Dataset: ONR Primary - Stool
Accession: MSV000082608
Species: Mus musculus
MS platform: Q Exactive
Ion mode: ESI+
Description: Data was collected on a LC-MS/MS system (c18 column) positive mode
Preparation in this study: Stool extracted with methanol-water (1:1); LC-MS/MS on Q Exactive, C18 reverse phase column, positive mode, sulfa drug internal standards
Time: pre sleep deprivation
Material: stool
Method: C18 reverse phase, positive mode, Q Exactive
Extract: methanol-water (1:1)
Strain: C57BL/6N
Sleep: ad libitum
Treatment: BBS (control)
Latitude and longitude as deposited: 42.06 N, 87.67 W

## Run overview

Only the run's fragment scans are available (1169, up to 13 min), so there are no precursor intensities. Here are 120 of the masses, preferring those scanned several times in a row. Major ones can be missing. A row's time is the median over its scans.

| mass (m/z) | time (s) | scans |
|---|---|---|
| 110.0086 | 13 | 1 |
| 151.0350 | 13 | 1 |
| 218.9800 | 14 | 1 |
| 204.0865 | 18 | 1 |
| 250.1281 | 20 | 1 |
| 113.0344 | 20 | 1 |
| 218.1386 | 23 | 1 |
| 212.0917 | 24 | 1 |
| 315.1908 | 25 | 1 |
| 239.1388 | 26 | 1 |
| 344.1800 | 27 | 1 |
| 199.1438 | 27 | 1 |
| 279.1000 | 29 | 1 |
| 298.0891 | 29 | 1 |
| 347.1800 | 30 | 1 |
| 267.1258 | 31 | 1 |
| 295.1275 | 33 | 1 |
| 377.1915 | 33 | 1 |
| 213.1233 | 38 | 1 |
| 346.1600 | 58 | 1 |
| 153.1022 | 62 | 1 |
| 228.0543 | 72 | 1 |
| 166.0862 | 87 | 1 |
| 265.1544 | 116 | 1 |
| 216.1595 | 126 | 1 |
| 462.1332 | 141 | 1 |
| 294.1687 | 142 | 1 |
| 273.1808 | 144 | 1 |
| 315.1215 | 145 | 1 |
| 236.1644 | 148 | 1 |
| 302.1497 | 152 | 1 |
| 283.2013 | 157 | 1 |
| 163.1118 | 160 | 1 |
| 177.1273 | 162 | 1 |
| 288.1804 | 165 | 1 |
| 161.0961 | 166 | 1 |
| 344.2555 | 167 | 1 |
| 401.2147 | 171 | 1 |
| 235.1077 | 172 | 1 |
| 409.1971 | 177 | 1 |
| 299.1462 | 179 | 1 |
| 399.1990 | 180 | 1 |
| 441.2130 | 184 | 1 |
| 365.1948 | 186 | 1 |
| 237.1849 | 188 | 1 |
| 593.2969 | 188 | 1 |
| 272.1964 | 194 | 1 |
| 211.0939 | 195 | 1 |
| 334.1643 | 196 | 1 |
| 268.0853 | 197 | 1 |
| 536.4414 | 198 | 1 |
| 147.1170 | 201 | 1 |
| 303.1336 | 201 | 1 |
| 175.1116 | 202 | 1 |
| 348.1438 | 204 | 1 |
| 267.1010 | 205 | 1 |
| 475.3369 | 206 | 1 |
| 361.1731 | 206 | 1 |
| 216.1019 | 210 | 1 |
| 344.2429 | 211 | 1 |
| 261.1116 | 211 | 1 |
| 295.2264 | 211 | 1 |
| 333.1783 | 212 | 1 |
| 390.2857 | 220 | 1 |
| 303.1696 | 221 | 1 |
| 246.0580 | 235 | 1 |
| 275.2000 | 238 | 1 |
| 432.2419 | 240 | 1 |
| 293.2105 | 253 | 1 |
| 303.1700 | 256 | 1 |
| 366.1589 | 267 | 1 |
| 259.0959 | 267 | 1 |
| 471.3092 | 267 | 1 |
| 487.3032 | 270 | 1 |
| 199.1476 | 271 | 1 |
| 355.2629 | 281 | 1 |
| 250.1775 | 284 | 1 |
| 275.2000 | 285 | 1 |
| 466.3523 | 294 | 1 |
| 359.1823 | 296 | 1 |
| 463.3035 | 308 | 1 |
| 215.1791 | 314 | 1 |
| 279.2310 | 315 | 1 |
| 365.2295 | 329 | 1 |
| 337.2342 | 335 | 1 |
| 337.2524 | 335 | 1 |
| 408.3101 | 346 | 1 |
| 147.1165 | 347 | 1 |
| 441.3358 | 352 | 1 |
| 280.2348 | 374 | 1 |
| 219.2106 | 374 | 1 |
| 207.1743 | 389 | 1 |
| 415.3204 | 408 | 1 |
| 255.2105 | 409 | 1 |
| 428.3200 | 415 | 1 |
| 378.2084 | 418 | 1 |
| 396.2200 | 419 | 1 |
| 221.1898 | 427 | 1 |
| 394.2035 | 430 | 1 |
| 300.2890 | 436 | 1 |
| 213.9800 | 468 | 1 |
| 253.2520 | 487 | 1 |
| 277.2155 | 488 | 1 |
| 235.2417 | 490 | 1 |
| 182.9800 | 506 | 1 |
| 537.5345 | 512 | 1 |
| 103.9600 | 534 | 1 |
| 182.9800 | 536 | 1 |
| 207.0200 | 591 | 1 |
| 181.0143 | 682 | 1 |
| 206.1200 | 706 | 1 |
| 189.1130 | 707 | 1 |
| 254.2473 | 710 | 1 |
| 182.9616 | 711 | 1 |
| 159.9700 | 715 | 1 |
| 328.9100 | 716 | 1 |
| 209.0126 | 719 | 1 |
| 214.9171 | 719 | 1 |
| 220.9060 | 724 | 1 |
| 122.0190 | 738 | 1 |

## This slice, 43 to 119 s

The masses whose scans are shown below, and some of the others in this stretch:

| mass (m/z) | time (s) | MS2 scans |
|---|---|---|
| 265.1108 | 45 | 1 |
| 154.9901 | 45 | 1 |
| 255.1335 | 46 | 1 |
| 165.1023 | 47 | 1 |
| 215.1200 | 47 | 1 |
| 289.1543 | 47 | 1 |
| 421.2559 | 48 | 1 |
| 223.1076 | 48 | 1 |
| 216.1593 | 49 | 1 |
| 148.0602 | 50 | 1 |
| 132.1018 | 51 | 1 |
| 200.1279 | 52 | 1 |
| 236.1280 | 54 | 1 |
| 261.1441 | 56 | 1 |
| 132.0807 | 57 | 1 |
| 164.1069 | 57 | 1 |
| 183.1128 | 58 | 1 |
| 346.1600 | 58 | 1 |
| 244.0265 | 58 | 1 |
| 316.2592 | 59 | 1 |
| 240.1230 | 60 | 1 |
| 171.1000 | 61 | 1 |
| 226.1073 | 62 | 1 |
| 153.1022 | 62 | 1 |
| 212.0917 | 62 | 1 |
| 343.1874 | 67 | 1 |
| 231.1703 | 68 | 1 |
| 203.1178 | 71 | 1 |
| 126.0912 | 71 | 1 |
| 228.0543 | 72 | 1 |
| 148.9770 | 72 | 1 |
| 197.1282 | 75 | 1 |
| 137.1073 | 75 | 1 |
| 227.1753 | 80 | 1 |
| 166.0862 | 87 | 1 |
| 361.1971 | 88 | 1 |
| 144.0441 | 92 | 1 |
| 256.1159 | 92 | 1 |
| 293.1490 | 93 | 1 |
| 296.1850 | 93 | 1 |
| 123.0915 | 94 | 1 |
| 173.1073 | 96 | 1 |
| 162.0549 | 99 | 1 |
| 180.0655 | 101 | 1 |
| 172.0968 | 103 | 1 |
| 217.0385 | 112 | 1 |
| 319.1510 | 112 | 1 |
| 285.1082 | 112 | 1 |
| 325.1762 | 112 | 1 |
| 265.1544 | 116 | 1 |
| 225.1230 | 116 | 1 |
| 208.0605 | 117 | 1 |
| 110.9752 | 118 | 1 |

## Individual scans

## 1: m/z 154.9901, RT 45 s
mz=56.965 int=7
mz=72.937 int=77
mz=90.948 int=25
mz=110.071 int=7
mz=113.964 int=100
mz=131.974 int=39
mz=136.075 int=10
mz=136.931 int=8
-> Reads as inorganic or metal-containing ion.

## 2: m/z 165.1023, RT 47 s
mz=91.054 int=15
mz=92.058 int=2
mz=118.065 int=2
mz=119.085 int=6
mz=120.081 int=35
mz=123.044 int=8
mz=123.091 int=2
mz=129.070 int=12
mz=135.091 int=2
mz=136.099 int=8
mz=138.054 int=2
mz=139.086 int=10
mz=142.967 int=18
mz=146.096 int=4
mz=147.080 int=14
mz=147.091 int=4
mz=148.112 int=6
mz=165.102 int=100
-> The ion is C9H13N2O+.
Annotated peaks: 91.054 C7H7+ (C2H6N2O lost); 118.065 C8H8N+ (CH5NO lost); 120.081 C8H10N+ (CH3NO lost); 123.091 C7H11N2+ (C2H2O lost); 135.091 C8H11N2+ (CH2O lost); 136.099 C8H12N2+•; 139.086 C7H11N2O+ (C2H2 lost); 147.091 C9H11N2+ (H2O lost); 165.102 C9H13N2O+ precursor
Chance of each structure for C9H12N2O [M+H]+: NC(=O)C(N)Cc1ccccc1, p=35%; something else, p=65%

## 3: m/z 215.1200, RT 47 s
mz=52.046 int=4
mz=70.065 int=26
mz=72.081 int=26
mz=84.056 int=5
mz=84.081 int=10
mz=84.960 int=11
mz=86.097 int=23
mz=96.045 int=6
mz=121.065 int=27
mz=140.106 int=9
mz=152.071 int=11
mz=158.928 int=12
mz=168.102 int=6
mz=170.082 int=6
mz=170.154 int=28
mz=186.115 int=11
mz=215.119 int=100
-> Small ions: 121.065 C8H9O+, 96.045 C5H6NO+, 86.097 C5H12N+, 84.081 C5H10N+, 72.081 C4H10N+, 70.065 C4H8N+. Often a marker: 86.097 (leucine or isoleucine immonium), 84.081 (lysine or pipecolate immonium), 70.065 (proline immonium); isomers are possible.

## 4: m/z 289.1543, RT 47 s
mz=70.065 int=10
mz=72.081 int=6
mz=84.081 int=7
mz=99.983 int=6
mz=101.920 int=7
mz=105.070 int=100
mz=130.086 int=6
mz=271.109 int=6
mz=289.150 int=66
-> Formula candidates: C16H21N2O3+ 0.86. The first would be C16H20N2O3 as [M+H]+. Assuming C16H21N2O3+: fragment formulas: 130.086 C6H12NO2+, 105.070 C8H9+, 84.081 C5H10N+, 72.081 C4H10N+, 70.065 C4H8N+.

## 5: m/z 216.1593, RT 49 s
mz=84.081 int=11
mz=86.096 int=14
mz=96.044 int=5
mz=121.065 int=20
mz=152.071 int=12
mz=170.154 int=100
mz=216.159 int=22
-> Ion C11H22NO3+, likely [M+H]+ of C11H21NO3; structure open. Likely class: Carboxylic acids and derivatives.
Annotated peaks: 84.081 C5H10N+; 86.096 C5H12N+; 96.044 C5H6NO+; 121.065 C8H9O+; 170.154 C10H20NO+ (CH2O2 lost); 216.159 C11H22NO3+ precursor
Chance of each structure for C11H21NO3 [M+H]+: CCC(C)C(NC(C)CC(C)=O)C(=O)O, p=11%; O=C(O)C1(NCCCCCO)CCCC1 (in silico), p=7%; something else, p=82%

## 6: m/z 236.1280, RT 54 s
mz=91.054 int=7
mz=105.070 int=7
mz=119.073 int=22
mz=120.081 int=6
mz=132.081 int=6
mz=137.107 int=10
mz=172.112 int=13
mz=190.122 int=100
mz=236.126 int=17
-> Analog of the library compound (O=C(O)C(Cc1ccccc1)NCC(O)C(O)CO); mass difference -34.0055, -H2O2. That gives C13H17NO3 ([M+H]+). The scaffold is a hypothesis.
Annotated peaks: 105.070 C8H9+; 120.081 C8H10N+; 132.081 C9H10N+; 172.112 C12H14N+ (CH2O2 + H2O lost); 190.122 C12H16NO+ (CH2O2 lost); 236.126 C13H18NO3+ precursor

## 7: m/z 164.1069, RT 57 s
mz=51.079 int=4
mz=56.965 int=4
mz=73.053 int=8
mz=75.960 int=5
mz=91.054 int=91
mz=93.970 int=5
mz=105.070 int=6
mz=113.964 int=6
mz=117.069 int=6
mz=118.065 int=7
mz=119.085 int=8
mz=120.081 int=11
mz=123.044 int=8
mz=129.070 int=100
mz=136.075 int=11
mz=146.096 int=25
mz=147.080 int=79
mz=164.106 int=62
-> Tentatively 3-amino-4-phenylbutan-2-one, CC(=O)C(N)Cc1ccccc1 (C10H13NO, [M+H]+).
Annotated peaks: 91.054 C7H7+ (C3H7NO lost); 105.070 C8H9+ (C2H5NO lost); 117.069 C9H9+ (CH5NO lost); 118.065 C8H8N+ (C2H6O lost); 119.085 C9H11+ (CH3NO lost); 120.081 C8H10N+ (C2H4O lost); 129.070 C10H9+ (H2O + NH3 lost); 136.075 C8H10NO+ (C2H4 lost); 146.096 C10H12N+ (H2O lost); 147.080 C10H11O+ (NH3 lost); 164.106 C10H14NO+ precursor
Chance of each structure for C10H13NO [M+H]+: 3-amino-4-phenylbutan-2-one, CC(=O)C(N)Cc1ccccc1, p=67%; something else, p=33%

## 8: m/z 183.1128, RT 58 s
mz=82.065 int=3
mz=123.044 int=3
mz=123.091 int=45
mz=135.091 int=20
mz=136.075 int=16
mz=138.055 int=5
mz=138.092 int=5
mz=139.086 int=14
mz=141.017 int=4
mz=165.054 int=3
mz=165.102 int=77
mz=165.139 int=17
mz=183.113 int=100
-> The ion is C9H15N2O2+.
Annotated peaks: 82.065 C5H8N+; 123.044 C7H7O2+ (C2H8N2 lost); 123.091 C7H11N2+ (C2H4O2 lost); 135.091 C8H11N2+ (CH4O2 lost); 136.075 C8H10NO+ (CH5NO lost); 138.055 C7H8NO2+ (C2H7N lost); 138.092 C8H12NO+ (CH3NO lost); 139.086 C7H11N2O+ (C2H4O lost); 165.102 C9H13N2O+ (H2O lost); 183.113 C9H15N2O2+ precursor

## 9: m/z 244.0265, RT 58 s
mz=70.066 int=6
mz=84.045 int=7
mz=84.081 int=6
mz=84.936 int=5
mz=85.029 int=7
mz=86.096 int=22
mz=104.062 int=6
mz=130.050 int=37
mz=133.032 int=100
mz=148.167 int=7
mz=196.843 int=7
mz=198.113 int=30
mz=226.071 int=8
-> Formula candidates: C9H10NO5S+ 0.79. The first would be C9H9NO5S as [M+H]+. Assuming C9H10NO5S+: peaks explained: 130.050 C5H8NO3+, 85.029 C4H5O2+, 84.045 C4H6NO+.

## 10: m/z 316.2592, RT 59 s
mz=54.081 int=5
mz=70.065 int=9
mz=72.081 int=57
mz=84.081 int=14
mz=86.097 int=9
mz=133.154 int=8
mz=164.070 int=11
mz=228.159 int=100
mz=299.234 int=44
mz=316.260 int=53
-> Ion C16H34N3O3+, likely [M+H]+ of C16H33N3O3; structure open.
Annotated peaks: 70.065 C4H8N+; 72.081 C4H10N+; 84.081 C5H10N+; 86.097 C5H12N+; 164.070 C9H10NO2+; 228.159 C12H22NO3+ (C4H12N2 lost); 299.234 C16H31N2O3+ (NH3 lost); 316.260 C16H34N3O3+ precursor
Chance of each structure for C16H33N3O3 [M+H]+: NCCCCNCCCNC(=O)CCCCCCCC(=O)O (in silico), p=14%; NCCCNCCCCNC(=O)CCCCCCCC(=O)O (in silico), p=6%; something else, p=80%

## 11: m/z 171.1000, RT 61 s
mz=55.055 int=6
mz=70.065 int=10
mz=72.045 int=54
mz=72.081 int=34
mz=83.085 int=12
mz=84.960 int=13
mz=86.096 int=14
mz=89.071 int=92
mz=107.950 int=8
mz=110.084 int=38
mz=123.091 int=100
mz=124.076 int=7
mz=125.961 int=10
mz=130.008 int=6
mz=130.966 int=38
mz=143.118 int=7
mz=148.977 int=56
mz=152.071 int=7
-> Small ions: 124.076 C7H10NO+, 123.091 C7H11N2+, 83.085 C6H11+.

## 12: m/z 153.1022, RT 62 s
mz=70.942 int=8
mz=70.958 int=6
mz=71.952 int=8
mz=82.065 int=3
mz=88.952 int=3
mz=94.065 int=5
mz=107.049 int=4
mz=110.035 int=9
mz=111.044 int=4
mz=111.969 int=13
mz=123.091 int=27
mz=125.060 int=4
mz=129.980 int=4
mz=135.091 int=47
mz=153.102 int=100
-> Best ion formula, uncertain: C8H13N2O+. This ion alone may not settle the call.
Annotated peaks: 82.065 C5H8N+ (C3H5NO lost); 94.065 C6H8N+ (C2H5NO lost); 107.049 C7H7O+ (CH6N2 lost); 123.091 C7H11N2+ (CH2O lost); 135.091 C8H11N2+ (H2O lost); 153.102 C8H13N2O+ precursor

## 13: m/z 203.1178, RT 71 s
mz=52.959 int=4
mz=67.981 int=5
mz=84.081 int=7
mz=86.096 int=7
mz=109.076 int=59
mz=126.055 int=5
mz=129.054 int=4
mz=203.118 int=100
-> Ion C12H15N2O+, likely [M+H]+ of C12H14N2O; structure open.
Annotated peaks: 84.081 C5H10N+; 109.076 C6H9N2+ (C6H6O lost); 203.118 C12H15N2O+ precursor

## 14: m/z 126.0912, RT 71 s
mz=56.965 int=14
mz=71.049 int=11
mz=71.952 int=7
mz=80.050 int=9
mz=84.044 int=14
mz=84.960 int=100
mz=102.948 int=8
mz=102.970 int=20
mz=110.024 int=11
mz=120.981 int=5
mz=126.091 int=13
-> Best ion formula, uncertain: C7H12NO+. Possibly formed in the source. Much of the strong signal is not assigned to this ion.

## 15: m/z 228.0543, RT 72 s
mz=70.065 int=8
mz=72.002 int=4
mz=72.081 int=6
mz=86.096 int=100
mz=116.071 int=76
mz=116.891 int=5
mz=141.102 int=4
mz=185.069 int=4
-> Small ions: 116.071 C5H10NO2+, 86.096 C5H12N+, 72.081 C4H10N+, 70.065 C4H8N+. Often a marker: 86.096 (leucine or isoleucine immonium); isomers are possible.

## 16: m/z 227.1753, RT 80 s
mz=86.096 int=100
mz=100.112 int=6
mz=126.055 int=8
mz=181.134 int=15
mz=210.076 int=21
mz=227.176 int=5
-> Ion C12H23N2O2+, likely [M+H]+ of C12H22N2O2; structure open.
Annotated peaks: 86.096 C5H12N+; 100.112 C6H14N+; 126.055 C6H8NO2+; 181.134 C10H17N2O+ (C2H6O lost); 227.176 C12H23N2O2+ precursor
Chance of each structure: Leucylleucine, CC(C)CC(N)C(=O)NC(CC(C)C)C(=O)O as [M+H-H2O]+, p=16%; Cyclo(L-leucyl-leucyl), CC(C)CC1NC(=O)C(CC(C)C)NC1=O as [M+H]+, p=4%; something else, p=80%

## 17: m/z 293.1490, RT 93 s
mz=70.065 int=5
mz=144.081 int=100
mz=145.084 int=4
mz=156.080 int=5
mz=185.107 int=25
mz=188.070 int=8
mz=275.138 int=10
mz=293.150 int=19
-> Ion C15H21N2O4+, likely [M+H]+ of C15H20N2O4; structure open.
Annotated peaks: 70.065 C4H8N+; 144.081 C10H10N+; 156.080 C11H10N+; 185.107 C12H13N2+; 188.070 C11H10NO2+; 275.138 C15H19N2O3+ (H2O lost); 293.150 C15H21N2O4+ precursor
Chance of each structure for C15H20N2O4 [M+H]+: 2-[2-(1H-indol-3-yl)ethylamino]oxane-3,4,5-triol, OC1COC(NCCc2c[nH]c3ccccc23)C(O)C1O, p=8%; OCC(O)C(O)C(O)C1NCCc2c1[nH]c1ccccc21 (in silico), p=8%; something else, p=84%

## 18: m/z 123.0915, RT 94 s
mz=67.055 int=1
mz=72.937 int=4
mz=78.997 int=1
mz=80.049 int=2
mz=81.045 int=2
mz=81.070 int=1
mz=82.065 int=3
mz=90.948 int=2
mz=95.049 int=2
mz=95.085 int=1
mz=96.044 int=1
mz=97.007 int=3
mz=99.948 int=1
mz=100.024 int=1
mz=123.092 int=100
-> Best ion formula, uncertain: C7H11N2+.

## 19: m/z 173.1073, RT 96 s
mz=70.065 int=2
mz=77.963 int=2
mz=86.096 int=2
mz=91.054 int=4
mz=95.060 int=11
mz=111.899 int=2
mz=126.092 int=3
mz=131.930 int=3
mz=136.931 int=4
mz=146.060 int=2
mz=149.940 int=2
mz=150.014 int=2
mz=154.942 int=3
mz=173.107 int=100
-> Best ion formula, uncertain: C11H13N2+.

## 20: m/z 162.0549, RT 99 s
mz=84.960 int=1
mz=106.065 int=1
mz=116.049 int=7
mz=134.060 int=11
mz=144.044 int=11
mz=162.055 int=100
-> Ion C9H8NO2+, likely [M+H]+ of C9H7NO2; structure open. Likely class: Quinolines and derivatives.
Annotated peaks: 106.065 C7H8N+ (C2O2 lost); 116.049 C8H6N+ (CH2O2 lost); 134.060 C8H8NO+ (CO lost); 144.044 C9H6NO+ (H2O lost); 162.055 C9H8NO2+ precursor

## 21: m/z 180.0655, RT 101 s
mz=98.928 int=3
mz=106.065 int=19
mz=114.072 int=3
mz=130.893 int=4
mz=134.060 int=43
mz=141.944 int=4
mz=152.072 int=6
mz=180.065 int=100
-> Ion C9H10NO3+, likely [M+H]+ of C9H9NO3; structure open.
Annotated peaks: 106.065 C7H8N+ (C2H2O3 lost); 134.060 C8H8NO+ (CH2O2 lost); 180.065 C9H10NO3+ precursor

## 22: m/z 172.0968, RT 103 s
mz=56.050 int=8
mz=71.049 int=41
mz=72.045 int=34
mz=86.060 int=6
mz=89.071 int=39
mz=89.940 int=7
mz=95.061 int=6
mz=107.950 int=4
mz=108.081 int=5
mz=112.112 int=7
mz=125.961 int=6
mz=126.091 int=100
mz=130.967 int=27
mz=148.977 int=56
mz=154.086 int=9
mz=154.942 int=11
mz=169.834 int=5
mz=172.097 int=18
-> Ion C8H14NO3+, likely [M+H]+ of C8H13NO3; structure open.
Annotated peaks: 56.050 C3H6N+; 71.049 C4H7O+; 72.045 C3H6NO+; 86.060 C4H8NO+ (C4H6O2 lost); 108.081 C7H10N+ (CH2O2 + H2O lost); 126.091 C7H12NO+ (CH2O2 lost); 154.086 C8H12NO2+ (H2O lost); 172.097 C8H14NO3+ precursor

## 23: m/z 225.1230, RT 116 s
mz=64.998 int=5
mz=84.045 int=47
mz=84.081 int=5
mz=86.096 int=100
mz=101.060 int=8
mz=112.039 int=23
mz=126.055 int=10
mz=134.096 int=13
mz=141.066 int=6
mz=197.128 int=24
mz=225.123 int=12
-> The ion is C11H17N2O3+.
Annotated peaks: 84.045 C4H6NO+; 84.081 C5H10N+; 86.096 C5H12N+; 101.060 C5H9O2+; 112.039 C5H6NO2+; 126.055 C6H8NO2+ (C5H9NO lost); 134.096 C9H12N+ (C2H5NO3 lost); 141.066 C6H9N2O2+ (C5H8O lost); 197.128 C10H17N2O2+ (CO lost); 225.123 C11H17N2O3+ precursor

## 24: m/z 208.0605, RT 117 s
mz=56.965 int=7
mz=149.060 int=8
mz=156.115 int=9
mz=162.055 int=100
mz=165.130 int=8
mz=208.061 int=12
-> Ion C10H10NO4+, likely [M+H]+ of C10H9NO4; structure open.
Annotated peaks: 149.060 C9H9O2+ (CHNO2 lost); 162.055 C9H8NO2+ (CH2O2 lost); 208.061 C10H10NO4+ precursor
Chance of each structure for C10H9NO4 [M+H]+: 2-(6-hydroxy-2-oxo-1,3-dihydroindol-3-yl)acetic acid, O=C(O)CC1C(=O)Nc2cc(O)ccc21, p=5%; 2-(5,6-dihydroxy-1H-indol-3-yl)acetic acid, O=C(O)Cc1c[nH]c2cc(O)c(O)cc12, p=4%; JS-1, O=C(O)C1Cc2cc(O)c(O)cc2C=N1, p=3%; something else, p=88%

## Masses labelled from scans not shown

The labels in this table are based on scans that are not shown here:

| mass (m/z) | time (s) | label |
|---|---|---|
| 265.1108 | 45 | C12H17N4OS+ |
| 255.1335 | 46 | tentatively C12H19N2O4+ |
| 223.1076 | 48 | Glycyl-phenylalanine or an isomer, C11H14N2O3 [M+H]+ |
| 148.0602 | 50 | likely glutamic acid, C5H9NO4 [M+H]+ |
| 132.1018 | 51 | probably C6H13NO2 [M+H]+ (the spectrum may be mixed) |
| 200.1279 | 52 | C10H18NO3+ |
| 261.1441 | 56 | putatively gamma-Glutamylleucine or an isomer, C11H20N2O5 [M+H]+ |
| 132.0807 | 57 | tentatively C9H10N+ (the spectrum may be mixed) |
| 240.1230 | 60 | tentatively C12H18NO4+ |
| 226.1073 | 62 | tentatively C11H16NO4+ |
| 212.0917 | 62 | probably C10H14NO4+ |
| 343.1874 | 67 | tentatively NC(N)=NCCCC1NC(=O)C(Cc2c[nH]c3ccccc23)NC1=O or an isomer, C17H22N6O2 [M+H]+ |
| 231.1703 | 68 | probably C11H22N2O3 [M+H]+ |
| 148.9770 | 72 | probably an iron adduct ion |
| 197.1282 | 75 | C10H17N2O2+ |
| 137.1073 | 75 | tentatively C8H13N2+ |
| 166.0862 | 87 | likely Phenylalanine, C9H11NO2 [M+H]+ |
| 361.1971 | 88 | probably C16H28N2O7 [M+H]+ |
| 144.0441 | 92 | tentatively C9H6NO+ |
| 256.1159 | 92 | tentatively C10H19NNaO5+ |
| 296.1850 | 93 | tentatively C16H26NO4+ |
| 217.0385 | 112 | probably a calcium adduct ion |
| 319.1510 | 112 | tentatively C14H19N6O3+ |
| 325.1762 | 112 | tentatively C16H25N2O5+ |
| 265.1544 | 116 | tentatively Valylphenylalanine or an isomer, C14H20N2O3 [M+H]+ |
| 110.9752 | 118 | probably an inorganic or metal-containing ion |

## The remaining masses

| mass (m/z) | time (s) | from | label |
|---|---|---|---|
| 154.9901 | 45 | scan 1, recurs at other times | probably an inorganic or metal-containing ion (perhaps background, or a peak's tail) |
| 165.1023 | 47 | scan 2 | C9H13N2O+ |
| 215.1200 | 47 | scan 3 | no label |
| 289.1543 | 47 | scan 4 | no label |
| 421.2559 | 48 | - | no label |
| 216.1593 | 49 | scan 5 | probably C11H21NO3 [M+H]+ |
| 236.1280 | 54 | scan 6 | probably C13H17NO3 [M+H]+ |
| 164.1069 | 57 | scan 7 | tentatively 3-amino-4-phenylbutan-2-one, C10H13NO [M+H]+ |
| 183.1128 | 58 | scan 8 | C9H15N2O2+ |
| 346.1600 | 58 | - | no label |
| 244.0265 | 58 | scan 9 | no label |
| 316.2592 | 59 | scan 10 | probably C16H33N3O3 [M+H]+ |
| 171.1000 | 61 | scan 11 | no label |
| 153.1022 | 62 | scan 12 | tentatively C8H13N2O+ |
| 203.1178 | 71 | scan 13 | probably C12H14N2O [M+H]+ |
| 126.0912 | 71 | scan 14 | tentatively C7H12NO+ (the spectrum may be mixed) |
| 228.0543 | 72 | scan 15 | no label |
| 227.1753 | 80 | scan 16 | probably C12H22N2O2 [M+H]+ |
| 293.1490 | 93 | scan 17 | probably C15H20N2O4 [M+H]+ |
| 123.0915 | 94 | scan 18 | tentatively C7H11N2+ |
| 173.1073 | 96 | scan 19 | tentatively C11H13N2+ |
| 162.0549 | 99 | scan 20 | probably C9H7NO2 [M+H]+ |
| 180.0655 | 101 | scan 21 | probably C9H9NO3 [M+H]+ |
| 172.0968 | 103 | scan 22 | probably C8H13NO3 [M+H]+ |
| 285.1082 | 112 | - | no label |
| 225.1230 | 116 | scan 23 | C11H17N2O3+ |
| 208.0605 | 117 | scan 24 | probably C10H9NO4 [M+H]+ |